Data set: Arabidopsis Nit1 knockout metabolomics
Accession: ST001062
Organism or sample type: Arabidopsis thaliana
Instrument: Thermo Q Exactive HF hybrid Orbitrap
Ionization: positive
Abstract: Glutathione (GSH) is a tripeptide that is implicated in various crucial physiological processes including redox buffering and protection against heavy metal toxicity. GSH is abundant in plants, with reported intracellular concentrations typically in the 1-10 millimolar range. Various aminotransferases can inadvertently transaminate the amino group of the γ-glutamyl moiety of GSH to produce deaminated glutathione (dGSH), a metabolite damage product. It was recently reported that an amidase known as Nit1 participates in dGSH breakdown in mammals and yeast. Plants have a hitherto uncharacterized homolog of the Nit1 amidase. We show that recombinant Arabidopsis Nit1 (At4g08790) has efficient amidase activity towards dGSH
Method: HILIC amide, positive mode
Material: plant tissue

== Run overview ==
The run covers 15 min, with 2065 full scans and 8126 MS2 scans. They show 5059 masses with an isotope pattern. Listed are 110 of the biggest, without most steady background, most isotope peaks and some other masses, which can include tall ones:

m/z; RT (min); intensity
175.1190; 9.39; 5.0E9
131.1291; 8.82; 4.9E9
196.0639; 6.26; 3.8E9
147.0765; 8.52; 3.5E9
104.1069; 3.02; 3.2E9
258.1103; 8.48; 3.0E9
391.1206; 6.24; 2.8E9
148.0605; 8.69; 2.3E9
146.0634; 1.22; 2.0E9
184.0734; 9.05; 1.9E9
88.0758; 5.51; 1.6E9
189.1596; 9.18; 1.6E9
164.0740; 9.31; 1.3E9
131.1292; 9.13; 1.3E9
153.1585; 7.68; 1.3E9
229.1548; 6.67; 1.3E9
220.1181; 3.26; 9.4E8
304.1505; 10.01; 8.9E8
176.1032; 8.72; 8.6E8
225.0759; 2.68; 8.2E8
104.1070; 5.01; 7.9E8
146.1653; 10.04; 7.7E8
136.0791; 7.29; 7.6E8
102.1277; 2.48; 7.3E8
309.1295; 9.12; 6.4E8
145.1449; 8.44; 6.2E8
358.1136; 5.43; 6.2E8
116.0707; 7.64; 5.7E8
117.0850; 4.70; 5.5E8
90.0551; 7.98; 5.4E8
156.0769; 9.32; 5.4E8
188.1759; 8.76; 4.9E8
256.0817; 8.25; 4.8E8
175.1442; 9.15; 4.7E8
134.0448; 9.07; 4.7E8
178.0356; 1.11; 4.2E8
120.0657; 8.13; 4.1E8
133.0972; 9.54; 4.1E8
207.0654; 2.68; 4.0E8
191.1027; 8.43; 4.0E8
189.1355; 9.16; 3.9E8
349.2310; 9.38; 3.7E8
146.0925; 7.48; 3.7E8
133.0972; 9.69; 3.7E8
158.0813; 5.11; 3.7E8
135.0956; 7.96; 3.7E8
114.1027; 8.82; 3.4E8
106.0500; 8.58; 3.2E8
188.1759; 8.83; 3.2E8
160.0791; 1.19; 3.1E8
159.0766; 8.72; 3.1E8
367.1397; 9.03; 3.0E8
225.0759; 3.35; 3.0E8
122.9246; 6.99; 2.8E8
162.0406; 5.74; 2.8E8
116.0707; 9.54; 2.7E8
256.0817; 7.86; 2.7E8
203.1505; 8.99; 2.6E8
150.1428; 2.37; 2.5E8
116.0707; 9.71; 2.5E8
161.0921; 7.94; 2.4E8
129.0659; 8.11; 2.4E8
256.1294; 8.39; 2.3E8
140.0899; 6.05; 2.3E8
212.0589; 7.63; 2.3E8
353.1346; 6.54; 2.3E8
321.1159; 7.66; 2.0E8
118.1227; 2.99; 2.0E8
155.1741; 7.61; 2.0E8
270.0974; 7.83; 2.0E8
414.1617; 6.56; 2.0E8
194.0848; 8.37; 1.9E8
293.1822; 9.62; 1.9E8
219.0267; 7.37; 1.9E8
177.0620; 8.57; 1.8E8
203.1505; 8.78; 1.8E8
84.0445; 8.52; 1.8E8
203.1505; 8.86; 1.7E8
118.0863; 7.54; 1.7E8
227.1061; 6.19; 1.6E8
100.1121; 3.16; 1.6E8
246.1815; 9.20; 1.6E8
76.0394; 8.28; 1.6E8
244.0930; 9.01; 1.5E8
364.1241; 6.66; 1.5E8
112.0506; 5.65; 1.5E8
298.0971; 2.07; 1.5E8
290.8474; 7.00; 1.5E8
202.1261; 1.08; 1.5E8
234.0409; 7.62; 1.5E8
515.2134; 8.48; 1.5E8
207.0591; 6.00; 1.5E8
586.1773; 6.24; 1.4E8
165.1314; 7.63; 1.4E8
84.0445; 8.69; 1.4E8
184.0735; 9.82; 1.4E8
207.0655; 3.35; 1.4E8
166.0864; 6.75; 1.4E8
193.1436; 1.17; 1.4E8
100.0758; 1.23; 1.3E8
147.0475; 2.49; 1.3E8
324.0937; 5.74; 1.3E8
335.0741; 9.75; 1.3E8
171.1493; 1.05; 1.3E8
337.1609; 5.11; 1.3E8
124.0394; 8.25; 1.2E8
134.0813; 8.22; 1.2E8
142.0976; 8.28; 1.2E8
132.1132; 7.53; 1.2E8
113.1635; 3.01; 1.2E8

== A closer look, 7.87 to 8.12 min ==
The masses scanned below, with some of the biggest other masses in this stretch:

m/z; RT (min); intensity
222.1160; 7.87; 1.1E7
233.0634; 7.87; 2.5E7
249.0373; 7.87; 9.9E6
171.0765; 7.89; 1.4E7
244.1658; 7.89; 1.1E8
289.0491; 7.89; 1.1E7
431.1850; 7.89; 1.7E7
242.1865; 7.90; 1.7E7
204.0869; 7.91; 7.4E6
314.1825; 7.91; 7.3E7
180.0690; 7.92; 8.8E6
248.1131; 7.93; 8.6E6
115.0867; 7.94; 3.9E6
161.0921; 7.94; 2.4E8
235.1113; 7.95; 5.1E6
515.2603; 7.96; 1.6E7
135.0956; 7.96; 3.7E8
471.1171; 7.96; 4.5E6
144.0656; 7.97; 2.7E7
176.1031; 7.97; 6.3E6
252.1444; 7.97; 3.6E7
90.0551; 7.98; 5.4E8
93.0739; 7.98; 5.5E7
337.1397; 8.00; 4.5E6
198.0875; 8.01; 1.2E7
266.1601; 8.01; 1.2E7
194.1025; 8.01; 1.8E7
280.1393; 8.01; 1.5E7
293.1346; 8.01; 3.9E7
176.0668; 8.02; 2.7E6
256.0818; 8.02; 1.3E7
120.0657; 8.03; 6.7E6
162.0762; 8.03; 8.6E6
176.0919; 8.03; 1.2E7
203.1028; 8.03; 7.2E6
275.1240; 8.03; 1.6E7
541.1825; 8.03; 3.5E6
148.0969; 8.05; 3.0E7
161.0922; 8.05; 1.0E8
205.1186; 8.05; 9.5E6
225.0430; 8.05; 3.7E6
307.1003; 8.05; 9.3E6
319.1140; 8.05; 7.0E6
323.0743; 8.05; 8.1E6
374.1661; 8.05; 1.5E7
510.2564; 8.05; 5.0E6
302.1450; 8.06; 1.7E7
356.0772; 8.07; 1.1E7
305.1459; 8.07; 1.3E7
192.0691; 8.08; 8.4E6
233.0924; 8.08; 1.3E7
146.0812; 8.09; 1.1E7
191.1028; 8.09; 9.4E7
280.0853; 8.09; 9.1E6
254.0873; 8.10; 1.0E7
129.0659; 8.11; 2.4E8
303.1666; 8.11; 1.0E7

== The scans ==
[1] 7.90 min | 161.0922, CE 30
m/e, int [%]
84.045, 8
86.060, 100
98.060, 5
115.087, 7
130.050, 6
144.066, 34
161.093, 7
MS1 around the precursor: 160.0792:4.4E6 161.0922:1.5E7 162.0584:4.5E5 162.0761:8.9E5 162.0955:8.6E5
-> Ion C6H13N2O3+, likely [M+H]+ of C6H12N2O3; structure open. Class: Carboxylic acids and derivatives.
Peak formulas, by exact mass: 84.045 C4H6NO+ (loss of C2H7NO2) | 86.060 C4H8NO+ (loss of C2H5NO2) | 98.060 C5H8NO+ (loss of CH5NO2) | 115.087 C5H11N2O+ (loss of CH2O2) | 130.050 C5H8NO3+ (loss of CH5N) | 144.066 C6H10NO3+ (loss of NH3) | 161.093 C6H13N2O3+ (precursor)
Ranked candidates for C6H12N2O3 [M+H]+: 13% 2-[(4-amino-4-oxobutyl)amino]acetic acid, NC(=O)CCCNCC(=O)O | 87% other

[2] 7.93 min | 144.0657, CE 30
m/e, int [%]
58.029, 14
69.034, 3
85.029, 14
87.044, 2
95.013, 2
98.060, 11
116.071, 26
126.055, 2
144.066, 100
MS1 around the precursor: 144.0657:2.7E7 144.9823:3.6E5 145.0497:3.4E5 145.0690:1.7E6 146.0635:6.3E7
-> Composition C6H10NO3+; not identified further. Possibly formed in the source.
Peak formulas, by exact mass: 58.029 C2H4NO+ (loss of C4H6O2) | 69.034 C4H5O+ (loss of C2H5NO2) | 85.029 C4H5O2+ (loss of C2H5NO) | 87.044 C4H7O2+ (loss of C2H3NO) | 95.013 C5H3O2+ | 98.060 C5H8NO+ (loss of CH2O2) | 116.071 C5H10NO2+ (loss of CO) | 126.055 C6H8NO2+ (loss of H2O) | 144.066 C6H10NO3+ (precursor)

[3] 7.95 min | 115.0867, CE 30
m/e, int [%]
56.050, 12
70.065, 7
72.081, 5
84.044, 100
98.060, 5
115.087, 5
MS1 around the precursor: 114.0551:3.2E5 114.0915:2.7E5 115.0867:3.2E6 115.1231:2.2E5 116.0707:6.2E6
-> Composition C5H11N2O+; not identified further. Possibly formed in the source.
Peak formulas, by exact mass: 56.050 C3H6N+ (loss of C2H5NO) | 70.065 C4H8N+ (loss of CH3NO) | 72.081 C4H10N+ (loss of HNCO) | 84.044 C4H6NO+ (loss of CH5N) | 98.060 C5H8NO+ (loss of NH3) | 115.087 C5H11N2O+ (precursor)

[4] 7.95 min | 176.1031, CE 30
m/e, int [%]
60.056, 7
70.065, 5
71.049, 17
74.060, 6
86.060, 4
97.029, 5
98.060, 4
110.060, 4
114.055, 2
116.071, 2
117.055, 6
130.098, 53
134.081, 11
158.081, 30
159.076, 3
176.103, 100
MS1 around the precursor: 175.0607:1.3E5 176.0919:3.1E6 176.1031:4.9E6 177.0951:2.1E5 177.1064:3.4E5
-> Ion C6H14N3O3+, likely [M+H]+ of C6H13N3O3; structure open.
Peak formulas, by exact mass: 70.065 C4H8N+ | 71.049 C4H7O+ | 74.060 C3H8NO+ | 86.060 C4H8NO+ (loss of C2H6N2O2) | 97.029 C5H5O2+ | 98.060 C5H8NO+ (loss of CH6N2O2) | 114.055 C5H8NO2+ (loss of CH6N2O) | 116.071 C5H10NO2+ (loss of CH4N2O) | 117.055 C5H9O3+ (loss of CH5N3) | 130.098 C5H12N3O+ (loss of CH2O2) | 134.081 C5H12NO3+ (loss of CH2N2) | 159.076 C6H11N2O3+ (loss of NH3) | 176.103 C6H14N3O3+ (precursor)
Ranked candidates for C6H13N3O3 [M+H]+: 20% 5-Guanidino-2-hydroxypentanoic acid, N=C(N)NCCCC(O)C(=O)O | 80% other

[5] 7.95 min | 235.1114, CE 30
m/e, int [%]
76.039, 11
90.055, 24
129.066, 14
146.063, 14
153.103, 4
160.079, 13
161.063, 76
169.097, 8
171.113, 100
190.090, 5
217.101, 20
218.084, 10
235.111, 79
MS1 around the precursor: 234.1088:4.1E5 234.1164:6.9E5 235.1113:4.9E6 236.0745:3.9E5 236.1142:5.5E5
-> Ion C9H19N2O3S+, likely [M+H]+ of C9H18N2O3S; structure open.
Peak formulas, by exact mass: 76.039 C2H6NO2+ | 90.055 C3H8NO2+ | 129.066 C5H9N2O2+ | 146.063 C6H12NOS+ (loss of C3H7NO2) | 153.103 C8H13N2O+ | 160.079 C7H14NOS+ (loss of C2H5NO2) | 161.063 C7H13O2S+ (loss of C2H6N2O) | 169.097 C8H13N2O2+ | 171.113 C8H15N2O2+ (loss of CH4OS) | 190.090 C8H16NO2S+ (loss of CH3NO) | 217.101 C9H17N2O2S+ (loss of H2O) | 218.084 C9H16NO3S+ (loss of NH3) | 235.111 C9H19N2O3S+ (precursor)

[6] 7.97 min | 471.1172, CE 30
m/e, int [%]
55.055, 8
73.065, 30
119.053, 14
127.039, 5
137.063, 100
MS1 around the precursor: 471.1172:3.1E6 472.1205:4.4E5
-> Formula only (level 4): ion C17H27O13S+; adduct uncertain.
Peak formulas, by exact mass: 55.055 C4H7+ | 73.065 C4H9O+ | 119.053 C5H11OS+ | 127.039 C6H7O3+ | 137.063 C5H13O2S+

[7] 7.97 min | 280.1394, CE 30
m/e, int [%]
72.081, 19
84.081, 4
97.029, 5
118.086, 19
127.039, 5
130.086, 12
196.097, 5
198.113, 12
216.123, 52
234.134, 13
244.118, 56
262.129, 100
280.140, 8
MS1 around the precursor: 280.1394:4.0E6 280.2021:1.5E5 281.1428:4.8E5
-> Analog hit: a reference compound | CC(C)CC(NC(C=O)C(O)C(O)C(O)CO)C(=O)O | [M+H]+ | delta -14.0157 | -CH2. That gives C11H21NO7 ([M+H]+). Likely change: one CH2 fewer (demethylated form or lower homolog). The scaffold is a hypothesis.
Peak formulas, by exact mass: 72.081 C4H10N+ | 97.029 C5H5O2+ | 118.086 C5H12NO2+ | 127.039 C6H7O3+ | 196.097 C10H14NO3+ | 198.113 C10H16NO3+ | 216.123 C10H18NO4+ (loss of CH2O2 + H2O) | 234.134 C10H20NO5+ (loss of CH2O2) | 244.118 C11H18NO5+ (loss of 2 H2O) | 262.129 C11H20NO6+ (loss of H2O) | 280.140 C11H22NO7+ (precursor)

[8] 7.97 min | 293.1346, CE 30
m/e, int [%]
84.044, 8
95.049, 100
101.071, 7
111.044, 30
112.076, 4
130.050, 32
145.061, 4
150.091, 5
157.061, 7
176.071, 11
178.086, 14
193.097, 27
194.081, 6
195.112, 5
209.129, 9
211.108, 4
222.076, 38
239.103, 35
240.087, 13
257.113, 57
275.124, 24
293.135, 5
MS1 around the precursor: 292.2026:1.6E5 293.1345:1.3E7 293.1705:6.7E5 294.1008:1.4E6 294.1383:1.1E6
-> Ion C11H21N2O7+, likely [M+H]+ of C11H20N2O7; structure open.
Peak formulas, by exact mass: 84.044 C4H6NO+ | 95.049 C6H7O+ | 101.071 C4H9N2O+ | 111.044 C6H7O2+ | 112.076 C6H10NO+ | 130.050 C5H8NO3+ | 145.061 C5H9N2O3+ | 150.091 C9H12NO+ | 157.061 C6H9N2O3+ | 176.071 C10H10NO2+ | 178.086 C10H12NO2+ | 193.097 C10H13N2O2+ | 194.081 C10H12NO3+ | 195.112 C10H15N2O2+ | 211.108 C10H15N2O3+ | 222.076 C11H12NO4+ | 239.103 C11H15N2O4+ (loss of 3 H2O) | 240.087 C11H14NO5+ (loss of 2 H2O + NH3) | 257.113 C11H17N2O5+ (loss of 2 H2O) | 275.124 C11H19N2O6+ (loss of H2O) | 293.135 C11H21N2O7+ (precursor)

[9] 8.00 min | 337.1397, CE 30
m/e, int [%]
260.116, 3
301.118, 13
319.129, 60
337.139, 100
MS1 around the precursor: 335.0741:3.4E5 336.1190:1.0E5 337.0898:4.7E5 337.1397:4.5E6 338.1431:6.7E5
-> Ion C16H21N2O6+, likely [M+H]+ of C16H20N2O6; structure open.
Peak formulas, by exact mass: 301.118 C16H17N2O4+ (loss of 2 H2O) | 319.129 C16H19N2O5+ (loss of H2O) | 337.139 C16H21N2O6+ (precursor)

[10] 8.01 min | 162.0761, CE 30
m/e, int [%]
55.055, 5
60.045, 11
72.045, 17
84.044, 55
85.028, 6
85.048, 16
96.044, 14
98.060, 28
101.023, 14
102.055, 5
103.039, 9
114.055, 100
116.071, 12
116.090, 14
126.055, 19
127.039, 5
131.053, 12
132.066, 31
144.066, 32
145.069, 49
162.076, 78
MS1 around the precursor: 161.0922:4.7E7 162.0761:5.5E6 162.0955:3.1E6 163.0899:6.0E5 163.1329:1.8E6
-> Composition C6H12NO4+; not identified further.
Peak formulas, by exact mass: 55.055 C4H7+ | 60.045 C2H6NO+ | 72.045 C3H6NO+ (loss of C3H6O3) | 84.044 C4H6NO+ (loss of C2H6O3) | 85.028 C4H5O2+ (loss of C2H7NO2) | 96.044 C5H6NO+ | 98.060 C5H8NO+ (loss of CH2O2 + H2O) | 101.023 C4H5O3+ (loss of C2H7NO) | 102.055 C4H8NO2+ (loss of C2H4O2) | 103.039 C4H7O3+ (loss of C2H5NO) | 114.055 C5H8NO2+ (loss of CH4O2) | 116.071 C5H10NO2+ (loss of CH2O2) | 126.055 C6H8NO2+ (loss of 2 H2O) | 127.039 C6H7O3+ (loss of H2O + NH3) | 132.066 C5H10NO3+ (loss of CH2O) | 144.066 C6H10NO3+ (loss of H2O) | 162.076 C6H12NO4+ (precursor)

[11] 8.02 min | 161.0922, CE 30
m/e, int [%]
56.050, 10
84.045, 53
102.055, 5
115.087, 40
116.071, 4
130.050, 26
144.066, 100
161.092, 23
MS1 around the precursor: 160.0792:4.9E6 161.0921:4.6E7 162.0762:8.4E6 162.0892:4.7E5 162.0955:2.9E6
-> Composition C6H13N2O3+; not identified further.
Peak formulas, by exact mass: 56.050 C3H6N+ | 84.045 C4H6NO+ (loss of C2H7NO2) | 102.055 C4H8NO2+ (loss of C2H5NO) | 115.087 C5H11N2O+ (loss of CH2O2) | 116.071 C5H10NO2+ (loss of CH3NO) | 130.050 C5H8NO3+ (loss of CH5N) | 144.066 C6H10NO3+ (loss of NH3) | 161.092 C6H13N2O3+ (precursor)

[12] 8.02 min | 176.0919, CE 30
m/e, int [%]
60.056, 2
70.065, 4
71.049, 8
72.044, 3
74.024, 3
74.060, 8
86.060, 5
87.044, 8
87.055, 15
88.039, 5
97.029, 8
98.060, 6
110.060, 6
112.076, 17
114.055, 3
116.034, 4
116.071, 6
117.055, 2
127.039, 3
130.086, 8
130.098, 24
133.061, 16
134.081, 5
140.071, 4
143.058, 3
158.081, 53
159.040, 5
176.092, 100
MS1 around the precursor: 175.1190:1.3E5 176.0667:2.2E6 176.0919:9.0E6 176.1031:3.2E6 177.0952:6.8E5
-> Composition C7H14NO4+; not identified further.
Peak formulas, by exact mass: 70.065 C4H8N+ | 71.049 C4H7O+ | 72.044 C3H6NO+ | 74.024 C2H4NO2+ | 74.060 C3H8NO+ | 86.060 C4H8NO+ (loss of C3H6O3) | 87.044 C4H7O2+ (loss of C3H7NO2) | 88.039 C3H6NO2+ (loss of C4H8O2) | 97.029 C5H5O2+ | 98.060 C5H8NO+ (loss of C2H6O3) | 110.060 C6H8NO+ | 112.076 C6H10NO+ (loss of CH2O2 + H2O) | 114.055 C5H8NO2+ (loss of C2H6O2) | 116.034 C4H6NO3+ (loss of C3H8O) | 116.071 C5H10NO2+ (loss of C2H4O2) | 117.055 C5H9O3+ (loss of C2H5NO) | 127.039 C6H7O3+ | 130.086 C6H12NO2+ (loss of CH2O2) | 134.081 C5H12NO3+ (loss of C2H2O) | 140.071 C7H10NO2+ (loss of 2 H2O) | 158.081 C7H12NO3+ (loss of H2O) | 176.092 C7H14NO4+ (precursor)

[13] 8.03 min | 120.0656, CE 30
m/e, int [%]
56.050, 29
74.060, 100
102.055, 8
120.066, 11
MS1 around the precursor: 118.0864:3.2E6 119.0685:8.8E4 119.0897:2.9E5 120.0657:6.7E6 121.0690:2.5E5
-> Ion C4H10NO3+, likely [M+H]+ of C4H9NO3; structure open.
Peak formulas, by exact mass: 56.050 C3H6N+ (loss of CH2O2 + H2O) | 74.060 C3H8NO+ (loss of CH2O2) | 102.055 C4H8NO2+ (loss of H2O) | 120.066 C4H10NO3+ (precursor)
Ranked candidates for C4H9NO3 [M+H]+: 14% threonine, CC(O)C(N)C(=O)O | 86% other

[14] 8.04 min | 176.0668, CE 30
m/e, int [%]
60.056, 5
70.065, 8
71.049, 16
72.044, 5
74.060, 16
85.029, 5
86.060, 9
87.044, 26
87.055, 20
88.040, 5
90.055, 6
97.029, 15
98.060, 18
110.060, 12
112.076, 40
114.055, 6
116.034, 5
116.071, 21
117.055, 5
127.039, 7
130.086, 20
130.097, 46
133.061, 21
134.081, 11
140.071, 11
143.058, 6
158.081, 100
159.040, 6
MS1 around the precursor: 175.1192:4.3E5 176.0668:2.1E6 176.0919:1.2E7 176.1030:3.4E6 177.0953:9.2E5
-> Ion formula probably C5H10N3O4+. This spectrum alone may not be enough to confirm it. The spectrum may be mixed.

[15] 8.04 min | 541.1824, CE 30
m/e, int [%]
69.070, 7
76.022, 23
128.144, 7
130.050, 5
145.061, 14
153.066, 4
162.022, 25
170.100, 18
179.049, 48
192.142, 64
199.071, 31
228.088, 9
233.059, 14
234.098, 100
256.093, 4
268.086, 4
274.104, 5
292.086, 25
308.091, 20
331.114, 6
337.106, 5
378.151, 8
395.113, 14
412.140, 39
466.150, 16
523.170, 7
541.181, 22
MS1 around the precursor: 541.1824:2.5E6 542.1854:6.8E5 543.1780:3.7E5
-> Ion C20H37N4O7S3+, likely [M+H]+ of C20H36N4O7S3; structure open.
Peak formulas, by exact mass: 69.070 C5H9+ | 76.022 C2H6NS+ | 128.144 C8H18N+ | 130.050 C5H8NO3+ | 145.061 C5H9N2O3+ | 153.066 C7H9N2O2+ | 162.022 C5H8NO3S+ | 170.100 C9H16NS+ | 192.142 C9H22NOS+ | 199.071 C8H11N2O4+ | 256.093 C10H14N3O5+ | 268.086 C18H10N3+ | 292.086 C11H18NO6S+ | 308.091 C10H18N3O6S+ | 331.114 C14H23N2O3S2+ | 337.106 C12H21N2O7S+ | 378.151 C15H28N3O4S2+ | 395.113 C15H27N2O4S3+ | 412.140 C15H30N3O4S3+ | 466.150 C18H32N3O5S3+ (loss of C2H5NO2) | 541.181 C20H37N4O7S3+ (precursor)

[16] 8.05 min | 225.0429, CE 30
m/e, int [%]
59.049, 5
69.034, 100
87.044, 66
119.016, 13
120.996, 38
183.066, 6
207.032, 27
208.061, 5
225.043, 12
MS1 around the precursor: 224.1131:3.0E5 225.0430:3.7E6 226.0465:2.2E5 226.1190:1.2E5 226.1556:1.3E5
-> Ion C7H13O6S+, likely [M+H]+ of C7H12O6S; structure open.
Peak formulas, by exact mass: 59.049 C3H7O+ | 69.034 C4H5O+ | 87.044 C4H7O2+ | 119.016 C4H7O2S+ | 120.996 C3H5O3S+ | 207.032 C7H11O5S+ (loss of H2O) | 225.043 C7H13O6S+ (precursor)

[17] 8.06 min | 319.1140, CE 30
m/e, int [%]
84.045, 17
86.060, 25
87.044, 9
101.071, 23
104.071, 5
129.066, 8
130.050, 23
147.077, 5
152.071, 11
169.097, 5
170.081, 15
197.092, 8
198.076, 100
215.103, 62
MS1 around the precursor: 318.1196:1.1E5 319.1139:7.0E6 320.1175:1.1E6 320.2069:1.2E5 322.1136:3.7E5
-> Ion C12H19N2O8+, likely [M+H]+ of C12H18N2O8; structure open.
Peak formulas, by exact mass: 84.045 C4H6NO+ | 86.060 C4H8NO+ | 87.044 C4H7O2+ | 101.071 C4H9N2O+ | 104.071 C4H10NO2+ | 129.066 C5H9N2O2+ | 130.050 C5H8NO3+ | 147.077 C5H11N2O3+ | 152.071 C8H10NO2+ | 169.097 C8H13N2O2+ | 170.081 C8H12NO3+ | 197.092 C9H13N2O3+ | 198.076 C9H12NO4+ | 215.103 C9H15N2O4+
Ranked candidates for C12H18N2O8 [M+H]+: 11% NC(=O)CCC(NC(=O)CCCOC(=O)CC(=O)O)C(=O)O (in silico) | 89% other

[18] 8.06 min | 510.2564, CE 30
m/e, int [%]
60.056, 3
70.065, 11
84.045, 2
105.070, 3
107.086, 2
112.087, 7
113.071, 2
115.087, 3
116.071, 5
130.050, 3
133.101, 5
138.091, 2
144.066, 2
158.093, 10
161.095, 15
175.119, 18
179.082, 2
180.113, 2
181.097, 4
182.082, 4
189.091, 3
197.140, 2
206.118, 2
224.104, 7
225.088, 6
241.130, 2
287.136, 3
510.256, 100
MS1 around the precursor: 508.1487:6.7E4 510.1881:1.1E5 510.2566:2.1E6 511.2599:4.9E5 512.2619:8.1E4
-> Small ions: 158.093 C6H12N3O2+, 144.066 C6H10NO3+, 138.091 C8H12NO+, 133.101 C10H13+, 130.050 C5H8NO3+, 116.071 C5H10NO2+, 115.087 C5H11N2O+, 113.071 C5H9N2O+, 112.087 C5H10N3+, 107.086 C8H11+, 105.070 C8H9+, 84.045 C4H6NO+, 70.065 C4H8N+. Candidate ion formulas, none certain: C23H36N5O8+ 0.48.

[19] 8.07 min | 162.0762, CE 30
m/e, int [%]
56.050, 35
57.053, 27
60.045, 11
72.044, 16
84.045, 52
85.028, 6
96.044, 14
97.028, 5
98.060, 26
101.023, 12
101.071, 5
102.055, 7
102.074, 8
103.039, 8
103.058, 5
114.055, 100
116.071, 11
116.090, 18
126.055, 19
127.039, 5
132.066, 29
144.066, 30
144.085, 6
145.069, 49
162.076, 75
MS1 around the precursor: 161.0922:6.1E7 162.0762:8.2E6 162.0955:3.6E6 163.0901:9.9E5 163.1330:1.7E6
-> Composition C6H12NO4+; not identified further.
Peak formulas, by exact mass: 56.050 C3H6N+ | 60.045 C2H6NO+ | 72.044 C3H6NO+ (loss of C3H6O3) | 84.045 C4H6NO+ (loss of C2H6O3) | 85.028 C4H5O2+ (loss of C2H7NO2) | 96.044 C5H6NO+ | 97.028 C5H5O2+ | 98.060 C5H8NO+ (loss of CH2O2 + H2O) | 101.023 C4H5O3+ (loss of C2H7NO) | 102.055 C4H8NO2+ (loss of C2H4O2) | 103.039 C4H7O3+ (loss of C2H5NO) | 114.055 C5H8NO2+ (loss of CH4O2) | 116.071 C5H10NO2+ (loss of CH2O2) | 126.055 C6H8NO2+ (loss of 2 H2O) | 127.039 C6H7O3+ (loss of H2O + NH3) | 132.066 C5H10NO3+ (loss of CH2O) | 144.066 C6H10NO3+ (loss of H2O) | 162.076 C6H12NO4+ (precursor)

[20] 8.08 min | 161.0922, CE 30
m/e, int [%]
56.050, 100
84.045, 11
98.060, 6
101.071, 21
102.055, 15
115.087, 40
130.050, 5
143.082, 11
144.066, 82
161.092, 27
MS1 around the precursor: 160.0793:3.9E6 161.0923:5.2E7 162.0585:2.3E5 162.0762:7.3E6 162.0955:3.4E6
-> Composition C6H13N2O3+; not identified further.
Peak formulas, by exact mass: 56.050 C3H6N+ | 84.045 C4H6NO+ (loss of C2H7NO2) | 98.060 C5H8NO+ (loss of CH5NO2) | 101.071 C4H9N2O+ (loss of C2H4O2) | 102.055 C4H8NO2+ (loss of C2H5NO) | 115.087 C5H11N2O+ (loss of CH2O2) | 130.050 C5H8NO3+ (loss of CH5N) | 143.082 C6H11N2O2+ (loss of H2O) | 144.066 C6H10NO3+ (loss of NH3) | 161.092 C6H13N2O3+ (precursor)

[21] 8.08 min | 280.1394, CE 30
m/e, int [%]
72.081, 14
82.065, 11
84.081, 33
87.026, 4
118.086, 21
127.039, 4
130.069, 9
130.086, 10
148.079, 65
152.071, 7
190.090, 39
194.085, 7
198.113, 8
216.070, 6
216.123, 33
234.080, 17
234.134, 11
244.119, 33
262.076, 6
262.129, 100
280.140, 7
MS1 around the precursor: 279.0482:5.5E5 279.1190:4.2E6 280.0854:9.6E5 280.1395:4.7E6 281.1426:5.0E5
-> Ion C11H22NO7+, likely [M+H]+ of C11H21NO7; structure open.
Peak formulas, by exact mass: 72.081 C4H10N+ | 82.065 C5H8N+ | 84.081 C5H10N+ | 118.086 C5H12NO2+ | 127.039 C6H7O3+ | 130.086 C6H12NO2+ | 152.071 C8H10NO2+ | 198.113 C10H16NO3+ | 216.123 C10H18NO4+ (loss of CH2O2 + H2O) | 234.134 C10H20NO5+ (loss of CH2O2) | 262.129 C11H20NO6+ (loss of H2O) | 280.140 C11H22NO7+ (precursor)
Ranked candidates for C11H21NO7 [M+H]+: 11% N-(1-Deoxy-1-fructosyl)valine, CC(C)C(NCC1(O)OC(CO)C(O)C1O)C(=O)O | 7% N-(1-deoxy-fructopyranos-1-yl)-valine betaine, CC(C)C(NCC1(O)OCC(O)C(O)C1O)C(=O)O | 3% CC(C)C(NCC(=O)C(O)C(O)C(O)CO)C(=O)O | 79% other

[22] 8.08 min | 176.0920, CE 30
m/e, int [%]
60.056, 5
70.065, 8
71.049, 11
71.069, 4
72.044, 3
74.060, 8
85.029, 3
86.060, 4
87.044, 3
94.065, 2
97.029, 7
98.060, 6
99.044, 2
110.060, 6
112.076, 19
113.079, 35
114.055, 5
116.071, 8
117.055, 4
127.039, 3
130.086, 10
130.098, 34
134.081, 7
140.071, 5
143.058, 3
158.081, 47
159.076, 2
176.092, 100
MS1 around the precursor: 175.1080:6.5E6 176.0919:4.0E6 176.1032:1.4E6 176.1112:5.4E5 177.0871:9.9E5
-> Composition C7H14NO4+; not identified further.
Peak formulas, by exact mass: 70.065 C4H8N+ | 71.049 C4H7O+ | 72.044 C3H6NO+ | 74.060 C3H8NO+ | 85.029 C4H5O2+ (loss of C3H9NO2) | 86.060 C4H8NO+ (loss of C3H6O3) | 87.044 C4H7O2+ (loss of C3H7NO2) | 94.065 C6H8N+ | 97.029 C5H5O2+ | 98.060 C5H8NO+ (loss of C2H6O3) | 99.044 C5H7O2+ (loss of C2H7NO2) | 110.060 C6H8NO+ | 112.076 C6H10NO+ (loss of CH2O2 + H2O) | 114.055 C5H8NO2+ (loss of C2H6O2) | 116.071 C5H10NO2+ (loss of C2H4O2) | 117.055 C5H9O3+ (loss of C2H5NO) | 127.039 C6H7O3+ | 130.086 C6H12NO2+ (loss of CH2O2) | 134.081 C5H12NO3+ (loss of C2H2O) | 140.071 C7H10NO2+ (loss of 2 H2O) | 158.081 C7H12NO3+ (loss of H2O) | 176.092 C7H14NO4+ (precursor)

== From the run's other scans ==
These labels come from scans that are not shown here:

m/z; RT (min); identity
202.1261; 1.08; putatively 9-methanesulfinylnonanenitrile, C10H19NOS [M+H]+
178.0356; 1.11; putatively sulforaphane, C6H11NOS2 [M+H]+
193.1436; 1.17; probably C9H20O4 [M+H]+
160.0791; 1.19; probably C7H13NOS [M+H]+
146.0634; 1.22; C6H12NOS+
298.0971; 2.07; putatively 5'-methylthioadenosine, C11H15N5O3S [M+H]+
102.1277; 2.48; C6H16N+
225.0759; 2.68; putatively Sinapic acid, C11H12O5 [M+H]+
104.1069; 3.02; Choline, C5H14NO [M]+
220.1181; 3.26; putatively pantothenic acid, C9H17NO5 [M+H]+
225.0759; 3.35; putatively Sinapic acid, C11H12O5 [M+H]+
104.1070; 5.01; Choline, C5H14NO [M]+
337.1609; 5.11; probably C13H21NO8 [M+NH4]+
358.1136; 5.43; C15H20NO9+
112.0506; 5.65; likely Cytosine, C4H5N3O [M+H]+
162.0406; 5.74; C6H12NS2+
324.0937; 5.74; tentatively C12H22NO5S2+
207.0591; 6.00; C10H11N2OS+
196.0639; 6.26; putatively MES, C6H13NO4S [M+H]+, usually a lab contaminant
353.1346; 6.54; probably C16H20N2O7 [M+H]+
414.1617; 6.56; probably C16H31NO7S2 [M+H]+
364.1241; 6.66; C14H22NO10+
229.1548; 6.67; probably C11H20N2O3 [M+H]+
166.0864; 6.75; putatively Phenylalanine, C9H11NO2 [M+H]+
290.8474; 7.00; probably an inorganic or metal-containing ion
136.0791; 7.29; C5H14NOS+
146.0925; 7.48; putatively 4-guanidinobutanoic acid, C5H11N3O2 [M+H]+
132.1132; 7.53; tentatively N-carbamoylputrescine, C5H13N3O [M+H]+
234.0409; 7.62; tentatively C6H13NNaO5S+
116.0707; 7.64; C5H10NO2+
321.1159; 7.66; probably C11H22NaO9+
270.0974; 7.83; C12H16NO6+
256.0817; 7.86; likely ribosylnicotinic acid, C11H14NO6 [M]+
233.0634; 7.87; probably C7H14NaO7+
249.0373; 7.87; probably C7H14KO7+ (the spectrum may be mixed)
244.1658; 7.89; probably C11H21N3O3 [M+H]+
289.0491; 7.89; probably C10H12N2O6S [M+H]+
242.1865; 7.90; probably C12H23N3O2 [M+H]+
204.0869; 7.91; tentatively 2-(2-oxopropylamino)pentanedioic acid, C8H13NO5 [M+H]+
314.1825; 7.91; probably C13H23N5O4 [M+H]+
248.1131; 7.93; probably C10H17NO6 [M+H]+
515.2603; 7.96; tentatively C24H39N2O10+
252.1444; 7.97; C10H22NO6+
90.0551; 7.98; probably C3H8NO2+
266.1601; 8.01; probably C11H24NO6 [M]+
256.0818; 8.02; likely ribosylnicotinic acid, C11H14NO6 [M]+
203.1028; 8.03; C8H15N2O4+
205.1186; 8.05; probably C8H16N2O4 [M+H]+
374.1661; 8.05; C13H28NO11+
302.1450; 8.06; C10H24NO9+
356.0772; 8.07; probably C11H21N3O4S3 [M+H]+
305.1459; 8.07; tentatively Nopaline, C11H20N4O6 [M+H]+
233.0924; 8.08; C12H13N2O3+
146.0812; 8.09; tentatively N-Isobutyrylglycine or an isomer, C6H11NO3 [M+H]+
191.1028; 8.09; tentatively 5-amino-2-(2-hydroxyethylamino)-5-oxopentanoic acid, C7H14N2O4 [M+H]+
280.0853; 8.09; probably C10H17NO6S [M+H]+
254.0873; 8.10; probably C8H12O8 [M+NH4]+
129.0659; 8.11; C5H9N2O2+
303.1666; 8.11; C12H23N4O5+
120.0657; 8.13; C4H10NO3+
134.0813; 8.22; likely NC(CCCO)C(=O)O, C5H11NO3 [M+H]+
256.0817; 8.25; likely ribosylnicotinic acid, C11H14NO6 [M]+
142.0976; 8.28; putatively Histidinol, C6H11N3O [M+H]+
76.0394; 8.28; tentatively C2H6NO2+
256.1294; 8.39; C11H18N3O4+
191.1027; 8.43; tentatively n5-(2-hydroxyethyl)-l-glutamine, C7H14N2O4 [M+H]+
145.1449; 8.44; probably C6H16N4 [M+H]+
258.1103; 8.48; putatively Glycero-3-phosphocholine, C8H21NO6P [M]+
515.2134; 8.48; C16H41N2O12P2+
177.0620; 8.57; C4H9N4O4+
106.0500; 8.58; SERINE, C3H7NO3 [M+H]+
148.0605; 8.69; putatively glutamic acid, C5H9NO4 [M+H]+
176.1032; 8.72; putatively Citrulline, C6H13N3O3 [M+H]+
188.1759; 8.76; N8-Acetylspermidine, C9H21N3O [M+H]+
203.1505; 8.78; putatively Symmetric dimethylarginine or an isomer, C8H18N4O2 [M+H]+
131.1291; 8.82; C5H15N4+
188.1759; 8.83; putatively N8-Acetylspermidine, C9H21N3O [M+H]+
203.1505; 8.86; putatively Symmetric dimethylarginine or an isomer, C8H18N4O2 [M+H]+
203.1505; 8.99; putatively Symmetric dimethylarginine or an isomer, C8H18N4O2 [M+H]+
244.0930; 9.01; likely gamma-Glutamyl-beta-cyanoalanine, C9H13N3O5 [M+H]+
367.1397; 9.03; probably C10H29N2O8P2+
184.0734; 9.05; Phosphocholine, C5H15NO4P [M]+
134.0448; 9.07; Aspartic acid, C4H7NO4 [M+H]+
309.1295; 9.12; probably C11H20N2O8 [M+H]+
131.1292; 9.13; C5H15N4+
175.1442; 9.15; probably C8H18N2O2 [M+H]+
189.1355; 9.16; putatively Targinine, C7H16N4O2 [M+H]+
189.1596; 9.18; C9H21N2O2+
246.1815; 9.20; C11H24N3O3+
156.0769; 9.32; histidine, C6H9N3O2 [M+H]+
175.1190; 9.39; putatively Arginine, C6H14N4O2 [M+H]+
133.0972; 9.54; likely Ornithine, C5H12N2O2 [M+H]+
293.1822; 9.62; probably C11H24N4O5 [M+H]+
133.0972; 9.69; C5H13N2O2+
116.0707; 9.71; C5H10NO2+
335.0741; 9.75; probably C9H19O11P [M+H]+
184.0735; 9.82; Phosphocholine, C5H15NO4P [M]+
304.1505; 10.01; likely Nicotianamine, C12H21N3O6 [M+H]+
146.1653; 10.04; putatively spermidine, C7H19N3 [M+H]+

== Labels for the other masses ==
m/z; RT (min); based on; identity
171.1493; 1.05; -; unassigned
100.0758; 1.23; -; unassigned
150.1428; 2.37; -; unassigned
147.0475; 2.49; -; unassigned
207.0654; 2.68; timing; probably [M+H-H2O]+ of the molecule that gives 225.0759 (putatively Sinapic acid)
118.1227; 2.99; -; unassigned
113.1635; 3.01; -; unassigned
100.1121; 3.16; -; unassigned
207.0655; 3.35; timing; probably [M+H-H2O]+ of the molecule that gives 225.0759 (putatively Sinapic acid)
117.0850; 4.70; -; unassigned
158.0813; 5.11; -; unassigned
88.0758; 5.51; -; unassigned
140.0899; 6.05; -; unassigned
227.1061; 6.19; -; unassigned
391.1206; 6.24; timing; probably [2M+H]+ of the molecule that gives 196.0639 (putatively MES), usually a lab contaminant
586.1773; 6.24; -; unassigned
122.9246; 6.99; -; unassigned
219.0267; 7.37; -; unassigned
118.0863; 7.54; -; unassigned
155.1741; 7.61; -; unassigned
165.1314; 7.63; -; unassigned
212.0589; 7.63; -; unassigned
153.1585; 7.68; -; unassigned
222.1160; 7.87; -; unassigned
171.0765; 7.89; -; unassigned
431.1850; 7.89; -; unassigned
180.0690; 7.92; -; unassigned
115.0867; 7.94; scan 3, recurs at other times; C5H11N2O+ (perhaps background, or a peak's tail)
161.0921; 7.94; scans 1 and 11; probably C6H12N2O3 [M+H]+
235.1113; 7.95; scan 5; probably C9H18N2O3S [M+H]+
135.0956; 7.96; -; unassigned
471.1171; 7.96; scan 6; C17H27O13S+
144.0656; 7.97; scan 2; C6H10NO3+
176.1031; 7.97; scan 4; probably C6H13N3O3 [M+H]+
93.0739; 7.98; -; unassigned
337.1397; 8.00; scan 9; probably C16H20N2O6 [M+H]+
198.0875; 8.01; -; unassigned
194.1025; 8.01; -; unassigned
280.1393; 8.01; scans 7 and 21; probably C11H21NO7 [M+H]+
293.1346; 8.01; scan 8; probably C11H20N2O7 [M+H]+
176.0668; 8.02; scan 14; tentatively C5H10N3O4+ (the spectrum may be mixed)
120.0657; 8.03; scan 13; probably C4H9NO3 [M+H]+
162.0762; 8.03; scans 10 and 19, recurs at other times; C6H12NO4+ (perhaps background, or a peak's tail)
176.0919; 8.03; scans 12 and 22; C7H14NO4+
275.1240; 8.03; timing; probably [M+H-H2O]+ of the molecule that gives 293.1346 (C11H20N2O7)
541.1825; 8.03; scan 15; probably C20H36N4O7S3 [M+H]+
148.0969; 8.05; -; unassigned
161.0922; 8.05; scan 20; C6H13N2O3+
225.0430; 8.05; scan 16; probably C7H12O6S [M+H]+
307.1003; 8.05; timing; probably [M+Na]+ of the molecule that gives 302.1450 (C10H20O9)
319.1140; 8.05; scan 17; probably C12H18N2O8 [M+H]+
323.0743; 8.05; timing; probably [M+K]+ of the molecule that gives 302.1450 (C10H20O9)
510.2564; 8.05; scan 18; unassigned
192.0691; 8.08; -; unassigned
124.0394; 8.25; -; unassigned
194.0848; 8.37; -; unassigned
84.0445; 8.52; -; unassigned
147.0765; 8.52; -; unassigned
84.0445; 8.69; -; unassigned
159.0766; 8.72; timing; probably [M+H-NH3]+ of the molecule that gives 176.1032 (putatively Citrulline)
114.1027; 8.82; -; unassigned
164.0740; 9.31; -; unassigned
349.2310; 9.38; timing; probably [2M+H]+ of the molecule that gives 175.1190 (putatively Arginine)
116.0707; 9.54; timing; probably [M+H-NH3]+ of the molecule that gives 133.0972 (likely Ornithine)

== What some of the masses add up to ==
- At 2.68 min, 2 masses probably come from one molecule, putatively Sinapic acid (C11H12O5): 225.0759 [M+H]+ and 207.0654 [M+H-H2O]+.
- At 3.35 min, 2 masses probably come from one molecule, putatively Sinapic acid (C11H12O5): 225.0759 [M+H]+ and 207.0655 [M+H-H2O]+.
- At 6.26 min, 2 masses probably come from one molecule, putatively MES (C6H13NO4S), usually a lab contaminant: 196.0639 [M+H]+ and 391.1206 [2M+H]+.
- At 8.01 min, 2 masses probably come from one molecule, C11H20N2O7: 293.1346 [M+H]+ and 275.1240 [M+H-H2O]+.
- At 8.06 min, 3 masses probably come from one molecule, C10H20O9: 302.1450 [M+NH4]+, 307.1003 [M+Na]+ and 323.0743 [M+K]+.
- At 8.72 min, 2 masses probably come from one molecule, putatively Citrulline (C6H13N3O3): 176.1032 [M+H]+ and 159.0766 [M+H-NH3]+.
- At 9.39 min, 2 masses probably come from one molecule, putatively Arginine (C6H14N4O2): 175.1190 [M+H]+ and 349.2310 [2M+H]+.
- At 9.54 min, 2 masses probably come from one molecule, likely Ornithine (C5H12N2O2): 133.0972 [M+H]+ and 116.0707 [M+H-NH3]+.